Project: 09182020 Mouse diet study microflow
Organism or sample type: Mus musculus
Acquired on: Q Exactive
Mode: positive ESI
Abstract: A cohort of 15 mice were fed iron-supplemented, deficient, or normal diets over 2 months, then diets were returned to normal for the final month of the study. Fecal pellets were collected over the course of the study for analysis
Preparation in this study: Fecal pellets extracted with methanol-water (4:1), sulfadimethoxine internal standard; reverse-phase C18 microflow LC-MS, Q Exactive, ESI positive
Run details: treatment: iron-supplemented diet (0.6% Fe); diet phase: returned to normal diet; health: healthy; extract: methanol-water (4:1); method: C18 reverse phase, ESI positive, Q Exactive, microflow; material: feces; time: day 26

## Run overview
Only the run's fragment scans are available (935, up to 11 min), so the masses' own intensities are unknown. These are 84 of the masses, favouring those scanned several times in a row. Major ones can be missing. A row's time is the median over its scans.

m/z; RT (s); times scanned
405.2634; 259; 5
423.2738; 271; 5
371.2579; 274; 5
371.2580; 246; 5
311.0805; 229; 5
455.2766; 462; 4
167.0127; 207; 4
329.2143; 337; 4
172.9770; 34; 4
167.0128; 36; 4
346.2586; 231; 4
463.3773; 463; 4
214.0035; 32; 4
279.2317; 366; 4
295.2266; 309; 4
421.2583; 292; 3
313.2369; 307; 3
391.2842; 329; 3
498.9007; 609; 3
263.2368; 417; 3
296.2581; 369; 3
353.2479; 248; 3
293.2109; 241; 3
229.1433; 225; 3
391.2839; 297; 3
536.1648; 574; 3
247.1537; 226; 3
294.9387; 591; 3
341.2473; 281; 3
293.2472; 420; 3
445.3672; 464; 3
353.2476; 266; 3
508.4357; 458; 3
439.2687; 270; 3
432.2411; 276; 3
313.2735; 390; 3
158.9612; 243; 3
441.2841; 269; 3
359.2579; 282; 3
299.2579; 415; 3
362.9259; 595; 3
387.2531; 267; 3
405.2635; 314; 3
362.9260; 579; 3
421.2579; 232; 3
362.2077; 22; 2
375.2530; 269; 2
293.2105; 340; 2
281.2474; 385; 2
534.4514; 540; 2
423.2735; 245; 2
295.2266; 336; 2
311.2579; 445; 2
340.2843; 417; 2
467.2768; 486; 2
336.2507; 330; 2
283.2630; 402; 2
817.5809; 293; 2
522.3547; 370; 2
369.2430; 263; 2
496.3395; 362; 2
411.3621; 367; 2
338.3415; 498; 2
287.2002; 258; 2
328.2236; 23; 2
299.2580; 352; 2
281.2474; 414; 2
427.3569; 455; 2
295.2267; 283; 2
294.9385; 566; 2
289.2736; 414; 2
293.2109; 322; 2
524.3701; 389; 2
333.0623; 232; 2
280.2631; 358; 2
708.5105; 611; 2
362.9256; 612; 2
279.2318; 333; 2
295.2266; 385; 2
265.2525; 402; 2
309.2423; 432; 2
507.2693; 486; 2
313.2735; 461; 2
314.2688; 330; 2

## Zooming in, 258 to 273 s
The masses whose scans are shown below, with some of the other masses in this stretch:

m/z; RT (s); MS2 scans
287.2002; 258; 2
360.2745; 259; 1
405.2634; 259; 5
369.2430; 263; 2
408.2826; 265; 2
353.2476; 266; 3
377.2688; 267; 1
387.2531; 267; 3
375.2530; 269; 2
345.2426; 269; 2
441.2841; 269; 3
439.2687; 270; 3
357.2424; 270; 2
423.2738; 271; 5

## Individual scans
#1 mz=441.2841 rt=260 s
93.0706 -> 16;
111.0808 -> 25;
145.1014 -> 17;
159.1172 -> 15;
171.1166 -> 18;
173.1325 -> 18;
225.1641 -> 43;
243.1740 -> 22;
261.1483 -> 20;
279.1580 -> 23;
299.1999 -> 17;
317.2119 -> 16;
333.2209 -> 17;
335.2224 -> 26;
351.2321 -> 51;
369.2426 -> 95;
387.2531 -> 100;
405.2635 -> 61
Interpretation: Likely formula C24H40O7 ([M+H]+, ion C24H41O7+). Estimated probability 0.95.
Annotated peaks:
- 405.2635 C24H37O5+ loss of 2 H2O
- 387.2531 C24H35O4+ loss of 3 H2O
- 369.2426 C24H33O3+
- 351.2321 C24H31O2+
- 335.2224 C20H31O4+
- 225.1641 C17H21+
- 173.1325 C13H17+
- 171.1166 C13H15+
- 159.1172 C12H15+
- 145.1014 C11H13+
- 111.0808 C7H11O+
- 93.0706 C7H9+
Chance of each structure for C24H40O7 [M+H]+:
- 0.05 CC(CCC(=O)O)C1CCC2C3C(O)CC4CC(O)CC(O)(O)C4(C)C3CC(O)C12C
- 0.05 CC(CCC(=O)O)C1CCC2C3C(O)C(O)C4CC(O)C(O)CC4(C)C3CC(O)C12C (in silico)
- 0.04 CC(CCC(=O)O)C1CCC2C3C(CC(O)C12C)C1(C)CCC(O)(O)CC1CC3(O)O
- 0.86 none of these

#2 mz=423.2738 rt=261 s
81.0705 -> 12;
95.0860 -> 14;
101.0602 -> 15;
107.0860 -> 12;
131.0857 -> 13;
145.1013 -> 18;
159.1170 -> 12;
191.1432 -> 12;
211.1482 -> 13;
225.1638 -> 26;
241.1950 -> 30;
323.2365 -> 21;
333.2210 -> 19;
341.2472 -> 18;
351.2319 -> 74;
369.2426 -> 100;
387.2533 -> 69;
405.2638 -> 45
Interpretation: Appears at about the same time as scan 1, and together they fit one molecule, C24H40O7, as [M+H]+ there and [M+H-H2O]+ here. That would make the ion C24H39O6+.
Annotated peaks:
- 405.2638 C24H37O5+ loss of H2O
- 387.2533 C24H35O4+ loss of 2 H2O
- 369.2426 C24H33O3+ loss of 3 H2O
- 351.2319 C24H31O2+
- 225.1638 C17H21+
- 211.1482 C16H19+
- 159.1170 C12H15+
- 145.1013 C11H13+
- 131.0857 C10H11+
- 107.0860 C8H11+
- 95.0860 C7H11+
- 81.0705 C6H9+

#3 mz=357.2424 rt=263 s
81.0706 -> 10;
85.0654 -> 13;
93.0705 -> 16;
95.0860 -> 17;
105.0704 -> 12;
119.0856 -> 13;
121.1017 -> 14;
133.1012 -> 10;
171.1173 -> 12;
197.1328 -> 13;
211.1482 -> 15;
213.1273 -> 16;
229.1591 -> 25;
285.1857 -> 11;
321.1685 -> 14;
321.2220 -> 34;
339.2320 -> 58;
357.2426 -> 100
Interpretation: Composition C23H33O3+; not identified further. Estimated probability 0.99.
Annotated peaks:
- 357.2426 C23H33O3+ precursor
- 339.2320 C23H31O2+ loss of H2O
- 321.2220 C23H29O+ loss of 2 H2O
- 285.1857 C19H25O2+ loss of C4H8O
- 229.1591 C16H21O+
- 213.1273 C15H17O+
- 211.1482 C16H19+
- 197.1328 C15H17+
- 171.1173 C13H15+
- 119.0856 C9H11+
- 105.0704 C8H9+
- 95.0860 C7H11+
- 93.0705 C7H9+
- 85.0654 C5H9O+
- 81.0706 C6H9+

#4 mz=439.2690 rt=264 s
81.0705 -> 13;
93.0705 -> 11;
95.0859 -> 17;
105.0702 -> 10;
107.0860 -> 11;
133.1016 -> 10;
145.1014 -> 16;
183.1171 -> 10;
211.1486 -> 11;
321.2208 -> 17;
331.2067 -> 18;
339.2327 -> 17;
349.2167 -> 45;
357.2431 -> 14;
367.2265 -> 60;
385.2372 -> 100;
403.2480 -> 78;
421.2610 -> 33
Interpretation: Likely formula C24H38O7 ([M+H]+, ion C24H39O7+). Estimated probability 0.97. Likely class: Steroids and steroid derivatives.
Annotated peaks:
- 403.2480 C24H35O5+ loss of 2 H2O
- 385.2372 C24H33O4+ loss of 3 H2O
- 357.2431 C23H33O3+
- 349.2167 C24H29O2+
- 339.2327 C23H31O2+
- 211.1486 C16H19+
- 183.1171 C14H15+
- 145.1014 C11H13+
- 107.0860 C8H11+
- 105.0702 C8H9+
- 95.0859 C7H11+
- 93.0705 C7H9+
- 81.0705 C6H9+

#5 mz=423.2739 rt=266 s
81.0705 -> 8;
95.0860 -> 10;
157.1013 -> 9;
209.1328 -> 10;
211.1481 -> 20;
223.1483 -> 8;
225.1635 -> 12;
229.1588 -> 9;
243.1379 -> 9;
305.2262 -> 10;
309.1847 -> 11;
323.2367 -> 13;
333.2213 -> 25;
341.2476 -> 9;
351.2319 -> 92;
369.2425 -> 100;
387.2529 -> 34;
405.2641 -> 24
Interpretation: Appears at about the same time as scan 1, and together they fit one molecule, C24H40O7, as [M+H]+ there and [M+H-H2O]+ here. So this ion is probably C24H39O6+.
Annotated peaks:
- 405.2641 C24H37O5+ loss of H2O
- 387.2529 C24H35O4+ loss of 2 H2O
- 369.2425 C24H33O3+ loss of 3 H2O
- 351.2319 C24H31O2+
- 341.2476 C23H33O2+
- 333.2213 C24H29O+
- 305.2262 C23H29+
- 229.1588 C16H21O+
- 223.1483 C17H19+
- 211.1481 C16H19+
- 209.1328 C16H17+
- 157.1013 C12H13+
- 95.0860 C7H11+

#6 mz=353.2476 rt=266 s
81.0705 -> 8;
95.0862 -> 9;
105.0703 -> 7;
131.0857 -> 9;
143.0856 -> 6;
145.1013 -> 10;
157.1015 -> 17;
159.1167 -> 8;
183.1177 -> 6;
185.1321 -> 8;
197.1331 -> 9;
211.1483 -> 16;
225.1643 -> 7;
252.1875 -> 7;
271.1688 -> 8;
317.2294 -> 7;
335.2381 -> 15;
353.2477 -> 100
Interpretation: Composition C24H33O2+; not identified further. Estimated probability 0.99.
Annotated peaks:
- 353.2477 C24H33O2+ precursor
- 335.2381 C24H31O+ loss of H2O
- 252.1875 C19H24+•
- 225.1643 C17H21+
- 211.1483 C16H19+
- 197.1331 C15H17+
- 185.1321 C14H17+
- 183.1177 C14H15+
- 159.1167 C12H15+
- 157.1015 C12H13+
- 145.1013 C11H13+
- 143.0856 C11H11+
- 131.0857 C10H11+
- 105.0703 C8H9+
- 95.0862 C7H11+
- 81.0705 C6H9+

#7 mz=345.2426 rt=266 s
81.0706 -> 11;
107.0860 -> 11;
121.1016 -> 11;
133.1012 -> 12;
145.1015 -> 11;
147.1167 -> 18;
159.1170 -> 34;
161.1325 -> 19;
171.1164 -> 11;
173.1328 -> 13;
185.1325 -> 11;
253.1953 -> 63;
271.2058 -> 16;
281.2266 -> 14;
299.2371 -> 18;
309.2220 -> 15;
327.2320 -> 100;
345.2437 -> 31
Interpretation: Level 3: related to the [M+H-H2O]+ ion of a known compound, CC1(C(=O)O)CCCC2(C)C1CCC13CC(CCC21)C1(CO)OC31, with +C2H4 (+28.0313 Da). 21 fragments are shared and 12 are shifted. That gives C22H33O3+. The link is tentative.
Annotated peaks:
- 345.2437 C22H33O3+ precursor
- 327.2320 C22H31O2+ loss of H2O
- 309.2220 C22H29O+ loss of 2 H2O
- 299.2371 C21H31O+ loss of CH2O2
- 281.2266 C21H29+ loss of CH2O2 + H2O
- 271.2058 C19H27O+ loss of C3H6O2
- 253.1953 C19H25+ loss of C3H8O3
- 185.1325 C14H17+
- 173.1328 C13H17+
- 171.1164 C13H15+
- 161.1325 C12H17+
- 159.1170 C12H15+
- 147.1167 C11H15+
- 145.1015 C11H13+
- 107.0860 C8H11+
- 81.0706 C6H9+

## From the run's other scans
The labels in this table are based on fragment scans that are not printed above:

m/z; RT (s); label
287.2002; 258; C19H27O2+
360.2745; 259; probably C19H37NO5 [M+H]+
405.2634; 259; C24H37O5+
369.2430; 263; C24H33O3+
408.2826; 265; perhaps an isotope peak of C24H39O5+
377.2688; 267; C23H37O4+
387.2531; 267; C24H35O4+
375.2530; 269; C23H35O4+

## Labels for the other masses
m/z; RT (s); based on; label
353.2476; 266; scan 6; C24H33O2+
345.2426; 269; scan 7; C22H33O3+
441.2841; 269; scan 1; probably C24H40O7 [M+H]+
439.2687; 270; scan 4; probably C24H38O7 [M+H]+
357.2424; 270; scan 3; C23H33O3+
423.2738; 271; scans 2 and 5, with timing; probably [M+H-H2O]+ of the molecule that gives 441.2841 (C24H40O7)

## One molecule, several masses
- At 269 s, 2 masses probably come from one molecule, C24H40O7: 441.2841 [M+H]+ and 423.2738 [M+H-H2O]+.